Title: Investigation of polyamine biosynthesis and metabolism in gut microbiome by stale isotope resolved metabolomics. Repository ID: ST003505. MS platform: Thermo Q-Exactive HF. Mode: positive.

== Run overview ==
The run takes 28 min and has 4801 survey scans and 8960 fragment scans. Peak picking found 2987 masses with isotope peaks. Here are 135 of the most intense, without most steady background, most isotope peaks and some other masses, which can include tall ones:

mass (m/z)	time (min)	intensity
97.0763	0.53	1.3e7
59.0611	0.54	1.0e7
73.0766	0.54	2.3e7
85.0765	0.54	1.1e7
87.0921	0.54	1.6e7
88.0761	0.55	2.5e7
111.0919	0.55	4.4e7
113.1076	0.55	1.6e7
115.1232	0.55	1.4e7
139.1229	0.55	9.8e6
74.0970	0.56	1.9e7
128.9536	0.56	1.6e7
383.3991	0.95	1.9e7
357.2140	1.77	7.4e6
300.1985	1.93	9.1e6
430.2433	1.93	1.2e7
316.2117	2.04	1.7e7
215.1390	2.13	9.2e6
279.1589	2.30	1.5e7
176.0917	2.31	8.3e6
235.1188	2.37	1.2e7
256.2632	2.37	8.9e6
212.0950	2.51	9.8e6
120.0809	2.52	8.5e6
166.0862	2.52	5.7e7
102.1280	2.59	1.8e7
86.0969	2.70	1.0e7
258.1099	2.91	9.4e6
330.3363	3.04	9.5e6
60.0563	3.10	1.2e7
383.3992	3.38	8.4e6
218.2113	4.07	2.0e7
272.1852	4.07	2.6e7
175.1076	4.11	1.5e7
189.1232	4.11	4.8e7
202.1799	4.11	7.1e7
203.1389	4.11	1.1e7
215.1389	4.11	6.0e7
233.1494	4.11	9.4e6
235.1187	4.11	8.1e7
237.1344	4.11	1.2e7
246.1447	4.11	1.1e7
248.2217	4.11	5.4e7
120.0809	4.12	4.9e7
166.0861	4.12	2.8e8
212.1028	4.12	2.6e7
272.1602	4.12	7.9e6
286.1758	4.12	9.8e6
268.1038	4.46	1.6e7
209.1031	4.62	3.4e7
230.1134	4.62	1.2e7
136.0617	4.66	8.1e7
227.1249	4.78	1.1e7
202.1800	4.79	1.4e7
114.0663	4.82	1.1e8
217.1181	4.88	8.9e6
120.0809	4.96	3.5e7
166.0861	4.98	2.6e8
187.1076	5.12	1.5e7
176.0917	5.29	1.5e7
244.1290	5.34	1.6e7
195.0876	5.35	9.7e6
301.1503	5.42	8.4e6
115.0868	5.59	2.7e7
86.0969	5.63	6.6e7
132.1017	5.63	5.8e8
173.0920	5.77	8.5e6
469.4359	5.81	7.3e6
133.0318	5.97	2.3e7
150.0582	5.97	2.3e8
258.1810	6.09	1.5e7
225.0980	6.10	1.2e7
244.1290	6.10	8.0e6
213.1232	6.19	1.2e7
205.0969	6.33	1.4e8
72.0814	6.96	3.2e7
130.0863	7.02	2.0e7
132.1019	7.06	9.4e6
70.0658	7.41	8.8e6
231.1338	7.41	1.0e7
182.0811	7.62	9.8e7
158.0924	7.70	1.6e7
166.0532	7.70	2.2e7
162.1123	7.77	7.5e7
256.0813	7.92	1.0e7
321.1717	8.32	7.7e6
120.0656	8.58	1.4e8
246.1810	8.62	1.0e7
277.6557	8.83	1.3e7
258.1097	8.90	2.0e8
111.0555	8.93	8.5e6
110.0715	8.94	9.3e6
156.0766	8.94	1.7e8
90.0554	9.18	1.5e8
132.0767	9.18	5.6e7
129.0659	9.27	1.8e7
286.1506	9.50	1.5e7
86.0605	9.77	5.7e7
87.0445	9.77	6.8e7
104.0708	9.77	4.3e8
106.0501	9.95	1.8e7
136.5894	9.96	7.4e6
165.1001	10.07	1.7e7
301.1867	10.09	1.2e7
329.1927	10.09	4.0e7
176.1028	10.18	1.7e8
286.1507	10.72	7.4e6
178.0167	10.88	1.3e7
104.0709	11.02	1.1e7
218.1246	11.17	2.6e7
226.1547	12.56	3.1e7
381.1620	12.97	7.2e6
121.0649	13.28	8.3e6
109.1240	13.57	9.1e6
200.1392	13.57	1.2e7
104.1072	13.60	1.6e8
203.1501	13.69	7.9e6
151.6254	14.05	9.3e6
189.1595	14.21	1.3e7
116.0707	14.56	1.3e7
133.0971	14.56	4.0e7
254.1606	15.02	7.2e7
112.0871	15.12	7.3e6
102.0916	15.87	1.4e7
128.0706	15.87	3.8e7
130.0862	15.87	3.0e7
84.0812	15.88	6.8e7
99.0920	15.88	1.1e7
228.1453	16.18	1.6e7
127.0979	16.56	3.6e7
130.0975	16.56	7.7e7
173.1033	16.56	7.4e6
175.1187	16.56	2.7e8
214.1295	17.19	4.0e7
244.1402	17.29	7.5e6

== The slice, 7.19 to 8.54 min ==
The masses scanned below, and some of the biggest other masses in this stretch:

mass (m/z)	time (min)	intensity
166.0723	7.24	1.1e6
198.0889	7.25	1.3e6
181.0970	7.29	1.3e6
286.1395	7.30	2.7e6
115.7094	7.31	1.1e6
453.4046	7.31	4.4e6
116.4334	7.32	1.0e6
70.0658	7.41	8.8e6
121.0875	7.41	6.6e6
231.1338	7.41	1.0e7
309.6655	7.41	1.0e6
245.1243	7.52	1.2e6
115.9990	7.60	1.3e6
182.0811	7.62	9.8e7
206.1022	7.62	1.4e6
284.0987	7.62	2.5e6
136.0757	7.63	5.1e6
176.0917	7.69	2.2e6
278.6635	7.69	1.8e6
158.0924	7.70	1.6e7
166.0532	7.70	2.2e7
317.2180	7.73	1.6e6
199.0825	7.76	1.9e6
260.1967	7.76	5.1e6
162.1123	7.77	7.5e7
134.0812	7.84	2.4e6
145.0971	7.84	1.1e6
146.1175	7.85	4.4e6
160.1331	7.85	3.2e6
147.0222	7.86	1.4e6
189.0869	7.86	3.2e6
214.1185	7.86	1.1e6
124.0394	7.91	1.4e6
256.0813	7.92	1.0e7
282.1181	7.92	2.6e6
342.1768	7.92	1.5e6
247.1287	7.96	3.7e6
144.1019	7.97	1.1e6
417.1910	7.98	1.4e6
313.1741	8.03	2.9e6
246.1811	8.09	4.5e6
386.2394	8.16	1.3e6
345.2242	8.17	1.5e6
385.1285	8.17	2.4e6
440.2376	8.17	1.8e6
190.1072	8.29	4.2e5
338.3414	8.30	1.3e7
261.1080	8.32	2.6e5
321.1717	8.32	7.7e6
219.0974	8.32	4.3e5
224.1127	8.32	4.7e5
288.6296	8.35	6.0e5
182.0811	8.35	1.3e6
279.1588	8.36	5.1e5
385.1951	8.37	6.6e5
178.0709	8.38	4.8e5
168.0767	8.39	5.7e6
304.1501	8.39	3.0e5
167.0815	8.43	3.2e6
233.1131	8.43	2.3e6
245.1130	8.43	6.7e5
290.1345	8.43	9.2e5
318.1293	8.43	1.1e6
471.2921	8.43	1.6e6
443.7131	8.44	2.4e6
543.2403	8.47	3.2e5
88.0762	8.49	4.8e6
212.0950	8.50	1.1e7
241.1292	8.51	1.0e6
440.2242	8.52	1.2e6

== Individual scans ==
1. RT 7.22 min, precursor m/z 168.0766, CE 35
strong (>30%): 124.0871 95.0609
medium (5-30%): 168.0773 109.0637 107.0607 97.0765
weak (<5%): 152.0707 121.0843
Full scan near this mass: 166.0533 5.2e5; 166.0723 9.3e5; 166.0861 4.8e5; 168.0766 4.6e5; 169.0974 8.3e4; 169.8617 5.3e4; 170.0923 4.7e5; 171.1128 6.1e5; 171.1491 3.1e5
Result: Spinacine, O=C(O)C1Cc2[nH]cnc2CN1 or a close isomer (C7H9N3O2, [M+H]+). Estimated probability 0.96.
Candidates for C7H9N3O2 [M+H]+, with the chance of each:
Spinacine, O=C(O)C1Cc2[nH]cnc2CN1 0.48
other 0.52
Annotated peaks:
168.0773 C7H10N3O2+ precursor
124.0871 C6H10N3+ (CO2 lost)
107.0607 C6H7N2+ (CH3NO2 lost)
97.0765 C5H9N2+ (C2HNO2 lost)
95.0609 C5H7N2+ (C2H3NO2 lost)

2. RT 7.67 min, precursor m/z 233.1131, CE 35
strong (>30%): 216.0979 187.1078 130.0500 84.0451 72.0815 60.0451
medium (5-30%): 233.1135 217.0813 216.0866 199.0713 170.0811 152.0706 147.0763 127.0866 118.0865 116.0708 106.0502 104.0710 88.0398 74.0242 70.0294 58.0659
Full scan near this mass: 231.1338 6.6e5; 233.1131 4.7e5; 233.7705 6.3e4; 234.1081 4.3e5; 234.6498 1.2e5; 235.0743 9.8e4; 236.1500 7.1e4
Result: C9H17N2O5+; most likely C9H16N2O5 as [M+H]+. No structure assigned. Estimated probability 0.98. Class: Carboxylic acids and derivatives.
Annotated peaks:
233.1135 C9H17N2O5+ precursor
216.0866 C9H14NO5+ (NH3 lost)
199.0713 C8H11N2O4+
187.1078 C8H15N2O3+ (CH2O2 lost)
170.0811 C8H12NO3+ (CH5NO2 lost)
152.0706 C8H10NO2+
147.0763 C5H11N2O3+ (C4H6O2 lost)
130.0500 C5H8NO3+
127.0866 C6H11N2O+
118.0865 C5H12NO2+
116.0708 C5H10NO2+
106.0502 C3H8NO3+
104.0710 C4H10NO2+
88.0398 C3H6NO2+
84.0451 C4H6NO+
74.0242 C2H4NO2+
72.0815 C4H10N+
70.0294 C3H4NO+
60.0451 C2H6NO+
58.0659 C3H8N+

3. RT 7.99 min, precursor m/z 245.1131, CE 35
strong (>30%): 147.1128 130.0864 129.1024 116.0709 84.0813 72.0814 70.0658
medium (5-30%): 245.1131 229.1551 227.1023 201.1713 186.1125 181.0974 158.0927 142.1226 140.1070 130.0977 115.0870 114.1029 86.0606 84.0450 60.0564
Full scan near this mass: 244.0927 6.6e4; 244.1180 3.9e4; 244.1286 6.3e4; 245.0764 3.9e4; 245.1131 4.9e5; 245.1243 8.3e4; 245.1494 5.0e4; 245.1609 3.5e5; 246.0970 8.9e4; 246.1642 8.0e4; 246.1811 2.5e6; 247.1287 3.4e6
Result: C10H17N2O5+; most likely C10H16N2O5 as [M+H]+. No structure assigned. Estimated probability 0.91. Class: Carboxylic acids and derivatives.
Candidates for C10H16N2O5 [M+H]+, with the chance of each:
Prolylglutamic acid, O=C(O)CCC(NC(=O)C1CCCN1)C(=O)O 0.06
6-amino-2-[[(Z)-3-carboxyprop-2-enoyl]amino]hexanoic acid, NCCCCC(NC(=O)C=CC(=O)O)C(=O)O 0.04
other 0.90
Annotated peaks:
245.1131 C10H17N2O5+ precursor
227.1023 C10H15N2O4+ (H2O lost)
186.1125 C9H16NO3+ (CHNO2 lost)
181.0974 C9H13N2O2+ (CH2O2 + H2O lost)
147.1128 C6H15N2O2+ (C4H2O3 lost)
142.1226 C8H16NO+
140.1070 C8H14NO+
130.0864 C6H12NO2+
129.1024 C6H13N2O+
116.0709 C5H10NO2+
115.0870 C5H11N2O+
86.0606 C4H8NO+
84.0813 C5H10N+
84.0450 C4H6NO+
72.0814 C4H10N+
70.0658 C4H8N+

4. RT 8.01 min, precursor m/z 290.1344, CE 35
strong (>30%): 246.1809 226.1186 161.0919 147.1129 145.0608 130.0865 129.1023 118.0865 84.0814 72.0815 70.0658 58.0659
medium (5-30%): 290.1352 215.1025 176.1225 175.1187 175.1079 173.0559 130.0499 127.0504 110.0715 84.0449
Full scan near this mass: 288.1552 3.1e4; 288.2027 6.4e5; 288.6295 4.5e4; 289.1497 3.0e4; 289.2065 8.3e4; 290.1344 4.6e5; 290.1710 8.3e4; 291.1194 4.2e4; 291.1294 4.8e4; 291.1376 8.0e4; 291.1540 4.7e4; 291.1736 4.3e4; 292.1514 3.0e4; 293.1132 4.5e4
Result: C11H20N3O6+; most likely C11H19N3O6 as [M+H]+. No structure assigned. Estimated probability 0.99.
Annotated peaks:
290.1352 C11H20N3O6+ precursor
226.1186 C10H16N3O3+ (CH2O2 + H2O lost)
215.1025 C9H15N2O4+ (C2H5NO2 lost)
175.1079 C7H15N2O3+
173.0559 C6H9N2O4+
161.0919 C6H13N2O3+
147.1129 C6H15N2O2+
145.0608 C5H9N2O3+
130.0865 C6H12NO2+
130.0499 C5H8NO3+
129.1023 C6H13N2O+
127.0504 C5H7N2O2+
118.0865 C5H12NO2+
110.0715 C5H8N3+
84.0814 C5H10N+
84.0449 C4H6NO+
72.0815 C4H10N+
70.0658 C4H8N+
58.0659 C3H8N+

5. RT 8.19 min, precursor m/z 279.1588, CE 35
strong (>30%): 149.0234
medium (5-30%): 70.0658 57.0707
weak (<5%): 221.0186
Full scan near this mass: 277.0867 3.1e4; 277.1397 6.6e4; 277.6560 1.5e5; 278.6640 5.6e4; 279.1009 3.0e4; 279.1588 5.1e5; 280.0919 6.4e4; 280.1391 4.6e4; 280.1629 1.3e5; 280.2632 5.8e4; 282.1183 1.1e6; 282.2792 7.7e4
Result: Tentatively Dibutyl phthalate, CCCCOC(=O)c1ccccc1C(=O)OCCCC or a related isomer (C16H22O4, [M+H]+). Estimated probability 0.51. Class: Benzene and substituted derivatives. This scan alone may not settle the call.
Candidates for C16H22O4 [M+H]+, with the chance of each:
Dibutyl phthalate, CCCCOC(=O)c1ccccc1C(=O)OCCCC 0.23
Octyl hydrogen phthalate, CCCCCCCCOC(=O)c1ccccc1C(=O)O 0.04
Diisobutyl phthalate, CC(C)COC(=O)c1ccccc1C(=O)OCC(C)C 0.04
Butyl isobutyl phthalate, CCCCOC(=O)c1ccccc1C(=O)OCC(C)C 0.03
other 0.66
Annotated peaks:
149.0234 C8H5O3+
57.0707 C4H9+

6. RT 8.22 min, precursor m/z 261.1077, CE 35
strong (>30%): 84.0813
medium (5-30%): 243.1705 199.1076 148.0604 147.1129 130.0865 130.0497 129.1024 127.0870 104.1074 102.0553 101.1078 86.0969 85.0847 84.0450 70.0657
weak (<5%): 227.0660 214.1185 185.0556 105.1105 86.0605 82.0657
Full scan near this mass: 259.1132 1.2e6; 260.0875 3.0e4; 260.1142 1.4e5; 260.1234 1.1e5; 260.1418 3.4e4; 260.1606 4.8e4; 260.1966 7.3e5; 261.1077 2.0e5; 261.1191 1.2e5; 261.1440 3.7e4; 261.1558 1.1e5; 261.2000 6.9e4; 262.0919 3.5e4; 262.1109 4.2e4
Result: C10H17N2O6+; most likely C10H16N2O6 as [M+H]+. No structure assigned. Estimated probability 0.98. Class: Carboxylic acids and derivatives.
Annotated peaks:
227.0660 C9H11N2O5+
199.1076 C9H15N2O3+ (CH2O3 lost)
185.0556 C7H9N2O4+ (C3H8O2 lost)
148.0604 C5H10NO4+
147.1129 C6H15N2O2+
130.0865 C6H12NO2+
130.0497 C5H8NO3+
129.1024 C6H13N2O+
127.0870 C6H11N2O+
104.1074 C5H14NO+
102.0553 C4H8NO2+
101.1078 C5H13N2+
86.0969 C5H12N+
86.0605 C4H8NO+
84.0813 C5H10N+
84.0450 C4H6NO+
82.0657 C5H8N+
70.0657 C4H8N+

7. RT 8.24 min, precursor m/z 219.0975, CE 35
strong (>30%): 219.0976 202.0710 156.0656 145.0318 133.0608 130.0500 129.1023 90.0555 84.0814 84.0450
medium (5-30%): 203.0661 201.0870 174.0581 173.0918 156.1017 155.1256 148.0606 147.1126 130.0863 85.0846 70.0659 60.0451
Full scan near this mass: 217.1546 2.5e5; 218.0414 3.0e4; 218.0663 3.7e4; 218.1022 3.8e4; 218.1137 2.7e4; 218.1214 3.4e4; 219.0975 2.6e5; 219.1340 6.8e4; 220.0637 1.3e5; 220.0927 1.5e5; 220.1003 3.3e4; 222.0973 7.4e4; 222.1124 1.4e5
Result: C8H15N2O5+; most likely C8H14N2O5 as [M+H]+. No structure assigned. Estimated probability 0.97. Class: Carboxylic acids and derivatives.
Candidates for C8H14N2O5 [M+H]+, with the chance of each:
CC(NC(=O)CCC(N)C(=O)O)C(=O)O 0.11
other 0.89
Annotated peaks:
219.0976 C8H15N2O5+ precursor
203.0661 C7H11N2O5+ (CH4 lost)
202.0710 C8H12NO5+ (NH3 lost)
201.0870 C8H13N2O4+ (H2O lost)
173.0918 C7H13N2O3+ (CH2O2 lost)
156.0656 C7H10NO3+ (CH5NO2 lost)
148.0606 C5H10NO4+ (C3H5NO lost)
147.1126 C6H15N2O2+ (C2O3 lost)
133.0608 C4H9N2O3+ (C4H6O2 lost)
130.0863 C6H12NO2+ (C2H3NO3 lost)
130.0500 C5H8NO3+ (C3H7NO2 lost)
129.1023 C6H13N2O+ (C2H2O4 lost)
90.0555 C3H8NO2+
84.0814 C5H10N+
84.0450 C4H6NO+
70.0659 C4H8N+
60.0451 C2H6NO+

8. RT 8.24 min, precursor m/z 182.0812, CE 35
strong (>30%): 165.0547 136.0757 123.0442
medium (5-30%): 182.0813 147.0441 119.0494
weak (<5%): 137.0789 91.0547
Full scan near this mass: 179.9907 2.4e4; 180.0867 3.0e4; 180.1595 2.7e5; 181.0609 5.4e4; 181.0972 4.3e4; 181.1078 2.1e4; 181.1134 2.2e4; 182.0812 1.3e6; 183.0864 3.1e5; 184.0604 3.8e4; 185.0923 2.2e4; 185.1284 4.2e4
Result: [M+H]+, C9H11NO3, c1cc(O)ccc1CC(N)C(=O)O, Tyrosine [level 2] Isomers are not excluded.
Annotated peaks:
182.0813 C9H12NO3+ precursor
165.0547 C9H9O3+ (NH3 lost)
147.0441 C9H7O2+ (H2O + NH3 lost)
136.0757 C8H10NO+ (CH2O2 lost)
123.0442 C7H7O2+ (C2H5NO lost)
119.0494 C8H7O+ (CH5NO2 lost)
91.0547 C7H7+ (C2H5NO3 lost)

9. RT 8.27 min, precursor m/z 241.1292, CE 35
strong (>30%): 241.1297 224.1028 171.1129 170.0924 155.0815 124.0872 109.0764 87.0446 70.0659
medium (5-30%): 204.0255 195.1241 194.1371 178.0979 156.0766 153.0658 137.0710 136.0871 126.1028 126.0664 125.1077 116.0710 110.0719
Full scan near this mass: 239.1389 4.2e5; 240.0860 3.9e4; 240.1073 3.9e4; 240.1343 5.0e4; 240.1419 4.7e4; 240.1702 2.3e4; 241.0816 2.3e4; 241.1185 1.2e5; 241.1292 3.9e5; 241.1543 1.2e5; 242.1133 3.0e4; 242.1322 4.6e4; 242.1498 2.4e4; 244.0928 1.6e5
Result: C10H17N4O3+; most likely C10H16N4O3 as [M+H]+. No structure assigned. Estimated probability 1.00.
Candidates for C10H16N4O3 [M+H]+, with the chance of each:
Anserine, Cn1cncc1CC(NC(=O)CCN)C(=O)O 0.12
other 0.88
Annotated peaks:
241.1297 C10H17N4O3+ precursor
224.1028 C10H14N3O3+ (NH3 lost)
195.1241 C9H15N4O+ (CH2O2 lost)
178.0979 C9H12N3O+ (CH5NO2 lost)
171.1129 C8H15N2O2+ (C2H2N2O lost)
170.0924 C7H12N3O2+ (C3H5NO lost)
156.0766 C6H10N3O2+ (C4H7NO lost)
155.0815 C7H11N2O2+ (C3H6N2O lost)
153.0658 C7H9N2O2+ (C3H8N2O lost)
137.0710 C7H9N2O+
136.0871 C7H10N3+
126.1028 C6H12N3+
126.0664 C5H8N3O+
125.1077 C7H13N2+
124.0872 C6H10N3+
116.0710 C5H10NO2+
110.0719 C5H8N3+
109.0764 C6H9N2+
87.0446 C4H7O2+
70.0659 C4H8N+

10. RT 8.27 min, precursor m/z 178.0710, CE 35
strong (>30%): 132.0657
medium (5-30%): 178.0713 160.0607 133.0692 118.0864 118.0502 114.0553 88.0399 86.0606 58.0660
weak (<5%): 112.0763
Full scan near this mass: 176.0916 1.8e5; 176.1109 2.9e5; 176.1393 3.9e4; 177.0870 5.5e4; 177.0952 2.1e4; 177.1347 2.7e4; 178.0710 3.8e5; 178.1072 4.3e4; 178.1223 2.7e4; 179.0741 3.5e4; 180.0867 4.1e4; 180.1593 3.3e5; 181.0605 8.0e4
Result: C6H12NO5+; most likely C6H11NO5 as [M+H]+. No structure assigned. Estimated probability 0.97. Class: Carboxylic acids and derivatives.
Candidates for C6H11NO5 [M+H]+, with the chance of each:
2-(carboxymethylamino)-3-hydroxybutanoic acid, CC(O)C(NCC(=O)O)C(=O)O 0.35
CNC(CC(O)C(=O)O)C(=O)O (in silico) 0.06
other 0.59
Annotated peaks:
178.0713 C6H12NO5+ precursor
160.0607 C6H10NO4+ (H2O lost)
132.0657 C5H10NO3+ (CH2O2 lost)
118.0502 C4H8NO3+ (C2H4O2 lost)
114.0553 C5H8NO2+ (CH2O2 + H2O lost)
88.0399 C3H6NO2+ (C3H6O3 lost)
86.0606 C4H8NO+ (C2H4O4 lost)
58.0660 C3H8N+

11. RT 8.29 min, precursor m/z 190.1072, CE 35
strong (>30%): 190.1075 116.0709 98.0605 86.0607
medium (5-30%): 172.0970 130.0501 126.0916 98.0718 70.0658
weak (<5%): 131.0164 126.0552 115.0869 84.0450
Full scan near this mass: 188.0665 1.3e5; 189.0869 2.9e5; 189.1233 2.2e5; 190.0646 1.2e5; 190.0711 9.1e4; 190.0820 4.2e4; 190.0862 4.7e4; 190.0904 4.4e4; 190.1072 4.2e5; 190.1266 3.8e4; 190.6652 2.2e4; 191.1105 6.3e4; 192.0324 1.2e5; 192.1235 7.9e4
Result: The ion is C8H16NO4+. Estimated probability 1.00. Class: Carboxylic acids and derivatives.
Annotated peaks:
190.1075 C8H16NO4+ precursor
172.0970 C8H14NO3+ (H2O lost)
130.0501 C5H8NO3+ (C3H8O lost)
126.0916 C7H12NO+ (CH2O2 + H2O lost)
126.0552 C6H8NO2+
116.0709 C5H10NO2+ (C3H6O2 lost)
98.0605 C5H8NO+ (C3H8O3 lost)
86.0607 C4H8NO+
84.0450 C4H6NO+
70.0658 C4H8N+

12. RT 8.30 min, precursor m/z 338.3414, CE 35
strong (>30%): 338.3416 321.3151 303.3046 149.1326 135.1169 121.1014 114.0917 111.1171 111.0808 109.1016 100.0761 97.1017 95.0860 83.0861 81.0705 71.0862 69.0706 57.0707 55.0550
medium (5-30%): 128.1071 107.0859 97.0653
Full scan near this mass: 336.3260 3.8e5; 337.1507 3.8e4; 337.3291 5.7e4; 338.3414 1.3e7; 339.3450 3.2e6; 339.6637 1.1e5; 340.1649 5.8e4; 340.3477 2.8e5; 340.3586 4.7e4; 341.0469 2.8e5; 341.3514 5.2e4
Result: The ion is C22H44NO+. Estimated probability 1.00. Class: Fatty Acyls.
Annotated peaks:
338.3416 C22H44NO+ precursor
321.3151 C22H41O+ (NH3 lost)
303.3046 C22H39+ (H2O + NH3 lost)
149.1326 C11H17+
135.1169 C10H15+
128.1071 C7H14NO+
121.1014 C9H13+
114.0917 C6H12NO+
111.1171 C8H15+
111.0808 C7H11O+
109.1016 C8H13+
107.0859 C8H11+
100.0761 C5H10NO+
97.1017 C7H13+
97.0653 C6H9O+
95.0860 C7H11+
83.0861 C6H11+
81.0705 C6H9+
71.0862 C5H11+
69.0706 C5H9+
57.0707 C4H9+
55.0550 C4H7+

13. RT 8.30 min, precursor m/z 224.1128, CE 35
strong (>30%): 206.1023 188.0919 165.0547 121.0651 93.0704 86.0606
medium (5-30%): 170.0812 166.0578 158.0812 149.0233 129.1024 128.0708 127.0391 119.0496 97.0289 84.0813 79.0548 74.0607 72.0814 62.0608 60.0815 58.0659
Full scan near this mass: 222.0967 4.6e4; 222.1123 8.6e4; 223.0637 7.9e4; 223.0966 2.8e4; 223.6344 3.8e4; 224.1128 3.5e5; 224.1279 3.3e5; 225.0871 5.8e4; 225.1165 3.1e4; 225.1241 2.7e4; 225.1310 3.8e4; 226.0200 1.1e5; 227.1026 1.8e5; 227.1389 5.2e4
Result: C8H18NO6+; most likely C8H17NO6 as [M+H]+. No structure assigned. Estimated probability 0.99.
Annotated peaks:
206.1023 C8H16NO5+ (H2O lost)
188.0919 C8H14NO4+ (2 H2O lost)
170.0812 C8H12NO3+ (3 H2O lost)
158.0812 C7H12NO3+
128.0708 C6H10NO2+
127.0391 C6H7O3+
97.0289 C5H5O2+
93.0704 C7H9+
86.0606 C4H8NO+
84.0813 C5H10N+
79.0548 C6H7+
74.0607 C3H8NO+
72.0814 C4H10N+
62.0608 C2H8NO+
60.0815 C3H10N+
58.0659 C3H8N+

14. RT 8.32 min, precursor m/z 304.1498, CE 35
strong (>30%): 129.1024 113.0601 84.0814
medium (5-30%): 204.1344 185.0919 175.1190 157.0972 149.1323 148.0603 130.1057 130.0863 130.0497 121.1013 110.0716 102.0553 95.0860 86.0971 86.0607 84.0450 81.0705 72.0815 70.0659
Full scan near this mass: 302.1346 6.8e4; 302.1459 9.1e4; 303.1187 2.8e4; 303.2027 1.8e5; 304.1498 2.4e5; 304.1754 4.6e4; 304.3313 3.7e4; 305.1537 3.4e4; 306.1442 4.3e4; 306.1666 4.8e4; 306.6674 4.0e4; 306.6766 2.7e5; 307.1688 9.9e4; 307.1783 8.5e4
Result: C12H22N3O6+; most likely C12H21N3O6 as [M+H]+. No structure assigned. Estimated probability 0.99.
Annotated peaks:
204.1344 C8H18N3O3+
185.0919 C8H13N2O3+
157.0972 C7H13N2O2+
149.1323 C11H17+
148.0603 C5H10NO4+
130.0863 C6H12NO2+
130.0497 C5H8NO3+
129.1024 C6H13N2O+
121.1013 C9H13+
113.0601 C6H9O2+
110.0716 C5H8N3+
102.0553 C4H8NO2+
95.0860 C7H11+
86.0971 C5H12N+
86.0607 C4H8NO+
84.0814 C5H10N+
84.0450 C4H6NO+
81.0705 C6H9+
72.0815 C4H10N+
70.0659 C4H8N+

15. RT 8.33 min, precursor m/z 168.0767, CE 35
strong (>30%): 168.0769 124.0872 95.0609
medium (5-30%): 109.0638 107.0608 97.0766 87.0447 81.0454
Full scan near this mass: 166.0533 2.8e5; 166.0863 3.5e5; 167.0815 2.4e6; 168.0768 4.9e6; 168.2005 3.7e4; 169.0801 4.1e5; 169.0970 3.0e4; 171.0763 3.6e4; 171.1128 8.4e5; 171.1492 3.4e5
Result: [M+H]+ of C7H9N3O2, probably Spinacine, O=C(O)C1Cc2[nH]cnc2CN1. Estimated probability 0.76.
Candidates for C7H9N3O2 [M+H]+, with the chance of each:
Spinacine, O=C(O)C1Cc2[nH]cnc2CN1 0.76
other 0.24
Annotated peaks:
168.0769 C7H10N3O2+ precursor
124.0872 C6H10N3+ (CO2 lost)
107.0608 C6H7N2+ (CH3NO2 lost)
97.0766 C5H9N2+ (C2HNO2 lost)
95.0609 C5H7N2+ (C2H3NO2 lost)
87.0447 C4H7O2+ (C3H3N3 lost)
81.0454 C4H5N2+ (C3H5NO2 lost)

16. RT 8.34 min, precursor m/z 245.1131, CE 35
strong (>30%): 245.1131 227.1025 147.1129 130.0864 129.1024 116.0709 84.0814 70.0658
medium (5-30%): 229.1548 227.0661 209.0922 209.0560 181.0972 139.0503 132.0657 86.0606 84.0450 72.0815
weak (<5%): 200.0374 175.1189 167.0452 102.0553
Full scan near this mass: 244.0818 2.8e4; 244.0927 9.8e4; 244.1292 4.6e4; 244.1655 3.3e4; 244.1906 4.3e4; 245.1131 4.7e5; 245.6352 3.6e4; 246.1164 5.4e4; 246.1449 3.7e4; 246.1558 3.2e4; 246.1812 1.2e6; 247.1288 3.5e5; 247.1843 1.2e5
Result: C10H17N2O5+; most likely C10H16N2O5 as [M+H]+. No structure assigned. Estimated probability 0.92. Class: Carboxylic acids and derivatives.
Candidates for C10H16N2O5 [M+H]+, with the chance of each:
Prolylglutamic acid, O=C(O)CCC(NC(=O)C1CCCN1)C(=O)O 0.06
6-amino-2-[[(Z)-3-carboxyprop-2-enoyl]amino]hexanoic acid, NCCCCC(NC(=O)C=CC(=O)O)C(=O)O 0.04
other 0.90
Annotated peaks:
245.1131 C10H17N2O5+ precursor
227.1025 C10H15N2O4+ (H2O lost)
209.0922 C10H13N2O3+ (2 H2O lost)
181.0972 C9H13N2O2+ (CH2O2 + H2O lost)
167.0452 C7H7N2O3+
147.1129 C6H15N2O2+ (C4H2O3 lost)
139.0503 C6H7N2O2+
132.0657 C5H10NO3+
130.0864 C6H12NO2+
129.1024 C6H13N2O+
116.0709 C5H10NO2+
102.0553 C4H8NO2+
86.0606 C4H8NO+
84.0814 C5H10N+
84.0450 C4H6NO+
72.0815 C4H10N+
70.0658 C4H8N+

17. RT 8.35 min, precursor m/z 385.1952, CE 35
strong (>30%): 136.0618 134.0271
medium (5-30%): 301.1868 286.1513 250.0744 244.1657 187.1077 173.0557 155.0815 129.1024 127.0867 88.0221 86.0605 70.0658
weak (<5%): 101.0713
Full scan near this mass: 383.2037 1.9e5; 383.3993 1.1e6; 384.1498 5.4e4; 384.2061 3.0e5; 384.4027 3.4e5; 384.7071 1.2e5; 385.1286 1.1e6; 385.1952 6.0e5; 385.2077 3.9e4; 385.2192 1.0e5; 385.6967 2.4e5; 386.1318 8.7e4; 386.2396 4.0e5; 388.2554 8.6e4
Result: Small ions: 173.0557 C6H9N2O4+, 155.0815 C7H11N2O2+, 136.0618 C5H6N5+, 129.1024 C6H13N2O+, 127.0867 C6H11N2O+, 86.0605 C4H8NO+, 70.0658 C4H8N+. No confident formula. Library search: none. The spectrum may be mixed.

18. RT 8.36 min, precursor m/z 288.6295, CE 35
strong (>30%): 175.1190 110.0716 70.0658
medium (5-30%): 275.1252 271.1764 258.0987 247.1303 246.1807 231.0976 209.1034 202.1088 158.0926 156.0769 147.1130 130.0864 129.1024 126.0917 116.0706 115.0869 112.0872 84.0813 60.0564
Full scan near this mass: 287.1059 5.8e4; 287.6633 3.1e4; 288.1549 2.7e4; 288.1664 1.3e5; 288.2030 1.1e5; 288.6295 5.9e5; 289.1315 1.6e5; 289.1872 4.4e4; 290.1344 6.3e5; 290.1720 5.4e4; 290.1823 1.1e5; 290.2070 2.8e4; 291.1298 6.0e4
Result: Small ions: 84.0813 C5H10N+, 70.0658 C4H8N+. No confident formula. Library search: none.

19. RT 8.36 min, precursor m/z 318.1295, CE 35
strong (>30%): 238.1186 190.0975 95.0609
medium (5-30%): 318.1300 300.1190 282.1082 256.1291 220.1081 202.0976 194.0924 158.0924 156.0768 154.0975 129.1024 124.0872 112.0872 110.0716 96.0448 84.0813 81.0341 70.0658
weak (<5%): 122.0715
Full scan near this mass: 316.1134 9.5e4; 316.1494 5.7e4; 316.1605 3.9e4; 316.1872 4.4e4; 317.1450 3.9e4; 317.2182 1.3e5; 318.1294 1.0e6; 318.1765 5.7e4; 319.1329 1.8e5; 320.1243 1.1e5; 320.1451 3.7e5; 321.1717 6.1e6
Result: C12H20N3O7+; most likely C12H19N3O7 as [M+H]+. No structure assigned. Estimated probability 0.98. Class: Carboxylic acids and derivatives.
Candidates for C12H19N3O7 [M+H]+, with the chance of each:
<small>D</small>-Fructose-<small>L</small>-histidine, O=C(O)C(Cc1cnc[nH]1)NCC(=O)C(O)C(O)C(O)CO 0.20
N-(1-Deoxy-1-fructosyl)histidine, O=C(O)C(Cc1c[nH]cn1)NCC1(O)OC(CO)C(O)C1O 0.12
O=C(O)C(Cc1cnc[nH]1)NCC1(O)OCC(O)C(O)C1O 0.05
other 0.63
Annotated peaks:
318.1300 C12H20N3O7+ precursor
300.1190 C12H18N3O6+ (H2O lost)
282.1082 C12H16N3O5+ (2 H2O lost)
256.1291 C11H18N3O4+ (CH2O3 lost)
238.1186 C11H16N3O3+ (CH4O4 lost)
220.1081 C11H14N3O2+
202.0976 C11H12N3O+
194.0924 C9H12N3O2+
190.0975 C10H12N3O+
158.0924 C6H12N3O2+
156.0768 C6H10N3O2+
154.0975 C7H12N3O+
129.1024 C6H13N2O+
124.0872 C6H10N3+
122.0715 C6H8N3+
112.0872 C5H10N3+
110.0716 C5H8N3+
96.0448 C5H6NO+
95.0609 C5H7N2+
84.0813 C5H10N+
81.0341 C5H5O+
70.0658 C4H8N+

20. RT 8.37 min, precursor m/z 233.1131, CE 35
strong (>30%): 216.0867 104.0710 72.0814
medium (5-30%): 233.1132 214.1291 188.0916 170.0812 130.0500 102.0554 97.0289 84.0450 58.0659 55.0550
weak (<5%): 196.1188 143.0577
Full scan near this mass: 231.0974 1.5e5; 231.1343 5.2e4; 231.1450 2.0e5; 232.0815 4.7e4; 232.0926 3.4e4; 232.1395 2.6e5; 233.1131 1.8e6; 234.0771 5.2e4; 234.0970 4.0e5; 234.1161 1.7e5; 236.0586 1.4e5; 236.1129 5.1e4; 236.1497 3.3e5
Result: C9H17N2O5+; most likely C9H16N2O5 as [M+H]+. No structure assigned. Estimated probability 0.97.
Annotated peaks:
233.1132 C9H17N2O5+ precursor
216.0867 C9H14NO5+ (NH3 lost)
188.0916 C8H14NO4+ (CH3NO lost)
170.0812 C8H12NO3+ (CH5NO2 lost)
130.0500 C5H8NO3+
104.0710 C4H10NO2+
102.0554 C4H8NO2+
97.0289 C5H5O2+
84.0450 C4H6NO+
72.0814 C4H10N+
58.0659 C3H8N+
55.0550 C4H7+

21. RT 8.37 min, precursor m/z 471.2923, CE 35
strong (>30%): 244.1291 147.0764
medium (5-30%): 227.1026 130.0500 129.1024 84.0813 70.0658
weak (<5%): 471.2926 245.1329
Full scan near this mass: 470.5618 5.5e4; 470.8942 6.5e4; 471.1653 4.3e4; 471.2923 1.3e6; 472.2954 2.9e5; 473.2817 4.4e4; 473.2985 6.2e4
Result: The ion is C21H39N6O6+. Estimated probability 1.00.
Annotated peaks:
471.2926 C21H39N6O6+ precursor
244.1291 C10H18N3O4+
227.1026 C10H15N2O4+
147.0764 C5H11N2O3+
130.0500 C5H8NO3+
129.1024 C6H13N2O+
84.0813 C5H10N+
70.0658 C4H8N+

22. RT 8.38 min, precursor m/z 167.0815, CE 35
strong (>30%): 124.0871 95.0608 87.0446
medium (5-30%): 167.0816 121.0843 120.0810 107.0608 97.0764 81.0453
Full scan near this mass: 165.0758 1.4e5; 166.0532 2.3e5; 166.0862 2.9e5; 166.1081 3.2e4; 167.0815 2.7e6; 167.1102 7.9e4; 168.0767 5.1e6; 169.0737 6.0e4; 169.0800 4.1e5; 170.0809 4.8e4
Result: Ion formula probably C8H11N2O2+. May be an in-source fragment. Estimated probability 0.69.
Annotated peaks:
167.0816 C8H11N2O2+ precursor
107.0608 C6H7N2+ (C2H4O2 lost)
97.0764 C5H9N2+ (C3H2O2 lost)
95.0608 C5H7N2+ (C3H4O2 lost)
87.0446 C4H7O2+ (C4H4N2 lost)
81.0453 C4H5N2+ (C4H6O2 lost)

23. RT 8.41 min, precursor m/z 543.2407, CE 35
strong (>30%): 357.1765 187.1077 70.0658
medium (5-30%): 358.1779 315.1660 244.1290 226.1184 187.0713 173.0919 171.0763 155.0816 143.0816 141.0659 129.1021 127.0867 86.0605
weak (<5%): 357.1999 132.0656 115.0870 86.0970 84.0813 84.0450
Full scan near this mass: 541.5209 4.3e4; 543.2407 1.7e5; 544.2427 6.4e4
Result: C22H35N6O10+; most likely C22H34N6O10 as [M+H]+. No structure assigned. Estimated probability 0.89.
Candidates for C22H34N6O10 [M+H]+, with the chance of each:
CC(NC(=O)C1CCCN1C(=O)CNC(=O)C1CC(O)CN1C(=O)C(CCC(=O)O)NC(=O)CN)C(=O)O (in silico) 0.19
other 0.81
Annotated peaks:
244.1290 C10H18N3O4+
226.1184 C10H16N3O3+
187.1077 C8H15N2O3+
187.0713 C7H11N2O4+
173.0919 C7H13N2O3+
171.0763 C7H11N2O3+
155.0816 C7H11N2O2+
143.0816 C6H11N2O2+
141.0659 C6H9N2O2+
132.0656 C5H10NO3+
129.1021 C6H13N2O+
127.0867 C6H11N2O+
115.0870 C5H11N2O+
86.0970 C5H12N+
86.0605 C4H8NO+
84.0813 C5H10N+
84.0450 C4H6NO+
70.0658 C4H8N+

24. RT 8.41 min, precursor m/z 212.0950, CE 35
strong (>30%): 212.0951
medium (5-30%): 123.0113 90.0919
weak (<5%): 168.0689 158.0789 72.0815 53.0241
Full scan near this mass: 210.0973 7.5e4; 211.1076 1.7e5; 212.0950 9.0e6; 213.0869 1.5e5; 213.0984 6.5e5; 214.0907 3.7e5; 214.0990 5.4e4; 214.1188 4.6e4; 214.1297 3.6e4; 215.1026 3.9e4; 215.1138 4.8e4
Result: The ion is C7H18NO4S+. Estimated probability 1.00. Class: Organic sulfonic acids and derivatives.
Annotated peaks:
212.0951 C7H18NO4S+ precursor
168.0689 C5H14NO3S+ (C2H4O lost)
123.0113 C3H7O3S+ (C4H11NO lost)
90.0919 C4H12NO+
72.0815 C4H10N+

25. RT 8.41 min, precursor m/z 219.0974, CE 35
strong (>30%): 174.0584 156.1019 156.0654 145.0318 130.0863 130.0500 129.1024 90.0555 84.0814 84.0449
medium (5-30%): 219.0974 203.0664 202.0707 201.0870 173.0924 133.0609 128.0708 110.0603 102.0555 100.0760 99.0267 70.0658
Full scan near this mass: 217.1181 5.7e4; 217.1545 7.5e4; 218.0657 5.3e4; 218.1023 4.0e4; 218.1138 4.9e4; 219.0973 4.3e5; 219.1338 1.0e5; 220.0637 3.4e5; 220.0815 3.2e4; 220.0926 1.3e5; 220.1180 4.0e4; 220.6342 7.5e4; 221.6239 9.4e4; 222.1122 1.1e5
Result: C8H15N2O5+; most likely C8H14N2O5 as [M+H]+. No structure assigned. Estimated probability 0.97. Class: Carboxylic acids and derivatives.
Candidates for C8H14N2O5 [M+H]+, with the chance of each:
CC(NC(=O)CCC(N)C(=O)O)C(=O)O 0.11
other 0.89
Annotated peaks:
219.0974 C8H15N2O5+ precursor
203.0664 C7H11N2O5+ (CH4 lost)
202.0707 C8H12NO5+ (NH3 lost)
201.0870 C8H13N2O4+ (H2O lost)
173.0924 C7H13N2O3+ (CH2O2 lost)
156.0654 C7H10NO3+ (CH5NO2 lost)
133.0609 C4H9N2O3+ (C4H6O2 lost)
130.0863 C6H12NO2+ (C2H3NO3 lost)
130.0500 C5H8NO3+ (C3H7NO2 lost)
129.1024 C6H13N2O+ (C2H2O4 lost)
128.0708 C6H10NO2+ (C2H5NO3 lost)
110.0603 C6H8NO+
102.0555 C4H8NO2+
100.0760 C5H10NO+
90.0555 C3H8NO2+
84.0814 C5H10N+
84.0449 C4H6NO+
70.0658 C4H8N+

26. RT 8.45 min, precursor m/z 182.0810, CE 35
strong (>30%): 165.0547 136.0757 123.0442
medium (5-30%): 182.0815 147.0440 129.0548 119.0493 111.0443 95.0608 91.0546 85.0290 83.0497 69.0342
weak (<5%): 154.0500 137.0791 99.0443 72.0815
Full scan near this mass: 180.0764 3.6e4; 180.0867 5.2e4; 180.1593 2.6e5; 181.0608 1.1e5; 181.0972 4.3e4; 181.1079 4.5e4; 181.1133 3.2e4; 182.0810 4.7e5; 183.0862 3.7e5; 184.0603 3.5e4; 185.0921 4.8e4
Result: [M+H]+ of C9H11NO3. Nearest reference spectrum Tyrosine, c1cc(O)ccc1CC(N)C(=O)O; the fit is partial, so an isomer is as likely.
Annotated peaks:
182.0815 C9H12NO3+ precursor
165.0547 C9H9O3+ (NH3 lost)
147.0440 C9H7O2+ (H2O + NH3 lost)
136.0757 C8H10NO+ (CH2O2 lost)
123.0442 C7H7O2+ (C2H5NO lost)
119.0493 C8H7O+ (CH5NO2 lost)
91.0546 C7H7+ (C2H5NO3 lost)

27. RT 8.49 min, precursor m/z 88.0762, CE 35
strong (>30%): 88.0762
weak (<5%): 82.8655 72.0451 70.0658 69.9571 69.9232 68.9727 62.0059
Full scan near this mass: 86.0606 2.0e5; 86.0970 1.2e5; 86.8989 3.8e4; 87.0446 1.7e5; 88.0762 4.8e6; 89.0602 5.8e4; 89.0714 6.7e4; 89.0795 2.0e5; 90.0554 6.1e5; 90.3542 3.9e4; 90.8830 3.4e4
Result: Neutral losses: H2O to 70.0658. Small ions: 72.0451 C3H6NO+, 70.0658 C4H8N+. No confident formula. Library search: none.

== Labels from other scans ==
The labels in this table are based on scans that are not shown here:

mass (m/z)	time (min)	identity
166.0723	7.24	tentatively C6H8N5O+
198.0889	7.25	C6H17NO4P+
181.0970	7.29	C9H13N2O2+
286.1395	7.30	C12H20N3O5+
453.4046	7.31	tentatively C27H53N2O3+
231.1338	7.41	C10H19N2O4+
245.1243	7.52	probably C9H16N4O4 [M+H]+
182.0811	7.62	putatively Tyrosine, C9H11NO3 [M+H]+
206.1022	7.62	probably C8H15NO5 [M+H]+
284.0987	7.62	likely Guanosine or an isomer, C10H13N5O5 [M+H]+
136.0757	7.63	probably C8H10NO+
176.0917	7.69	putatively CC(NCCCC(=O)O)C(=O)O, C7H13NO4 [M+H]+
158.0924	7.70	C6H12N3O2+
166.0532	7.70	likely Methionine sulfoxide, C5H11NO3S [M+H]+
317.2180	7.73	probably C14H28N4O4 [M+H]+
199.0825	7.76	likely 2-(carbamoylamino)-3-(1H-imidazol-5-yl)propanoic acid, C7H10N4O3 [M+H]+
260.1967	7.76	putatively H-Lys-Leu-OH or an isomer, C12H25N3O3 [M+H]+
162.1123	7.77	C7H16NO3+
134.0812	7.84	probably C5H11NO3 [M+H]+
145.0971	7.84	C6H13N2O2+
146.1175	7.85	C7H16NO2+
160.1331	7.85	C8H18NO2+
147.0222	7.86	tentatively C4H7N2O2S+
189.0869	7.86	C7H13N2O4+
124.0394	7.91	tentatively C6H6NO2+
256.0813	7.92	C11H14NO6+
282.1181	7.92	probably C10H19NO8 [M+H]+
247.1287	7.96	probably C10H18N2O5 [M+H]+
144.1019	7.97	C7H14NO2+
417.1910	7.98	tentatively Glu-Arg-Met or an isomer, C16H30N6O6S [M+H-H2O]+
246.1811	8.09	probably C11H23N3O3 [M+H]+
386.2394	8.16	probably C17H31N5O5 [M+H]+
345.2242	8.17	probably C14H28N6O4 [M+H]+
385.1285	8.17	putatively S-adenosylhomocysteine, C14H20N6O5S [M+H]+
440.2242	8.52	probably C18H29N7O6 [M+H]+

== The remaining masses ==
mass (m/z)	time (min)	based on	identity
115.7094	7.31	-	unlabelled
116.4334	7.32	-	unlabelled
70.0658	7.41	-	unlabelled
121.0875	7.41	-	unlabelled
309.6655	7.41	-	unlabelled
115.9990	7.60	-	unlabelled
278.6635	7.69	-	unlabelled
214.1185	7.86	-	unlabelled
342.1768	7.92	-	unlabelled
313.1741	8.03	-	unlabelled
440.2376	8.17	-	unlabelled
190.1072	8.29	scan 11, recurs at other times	C8H16NO4+ (perhaps background, or a peak's tail)
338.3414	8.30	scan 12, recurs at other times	C22H44NO+ (perhaps background, or a peak's tail)
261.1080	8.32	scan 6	probably C10H16N2O6 [M+H]+
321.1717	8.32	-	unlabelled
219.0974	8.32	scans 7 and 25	probably C8H14N2O5 [M+H]+
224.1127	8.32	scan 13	probably C8H17NO6 [M+H]+
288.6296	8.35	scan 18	unlabelled
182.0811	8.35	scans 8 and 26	putatively Tyrosine, C9H11NO3 [M+H]+
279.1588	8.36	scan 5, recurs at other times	tentatively Dibutyl phthalate or an isomer, C16H22O4 [M+H]+, usually a lab contaminant (perhaps background, or a peak's tail)
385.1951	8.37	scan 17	unlabelled
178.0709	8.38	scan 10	probably C6H11NO5 [M+H]+
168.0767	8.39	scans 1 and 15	Spinacine or an isomer, C7H9N3O2 [M+H]+
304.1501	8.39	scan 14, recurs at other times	probably C12H21N3O6 [M+H]+ (perhaps background, or a peak's tail)
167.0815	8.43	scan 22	tentatively C8H11N2O2+
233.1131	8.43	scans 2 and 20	probably C9H16N2O5 [M+H]+
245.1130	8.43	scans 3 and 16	probably C10H16N2O5 [M+H]+
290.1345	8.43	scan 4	probably C11H19N3O6 [M+H]+
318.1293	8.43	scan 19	probably C12H19N3O7 [M+H]+
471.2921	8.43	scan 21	C21H39N6O6+
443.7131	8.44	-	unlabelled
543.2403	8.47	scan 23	probably C22H34N6O10 [M+H]+
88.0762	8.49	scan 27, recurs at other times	unlabelled (perhaps background, or a peak's tail)
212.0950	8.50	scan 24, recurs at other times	C7H18NO4S+ (perhaps background, or a peak's tail)
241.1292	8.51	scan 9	probably C10H16N4O3 [M+H]+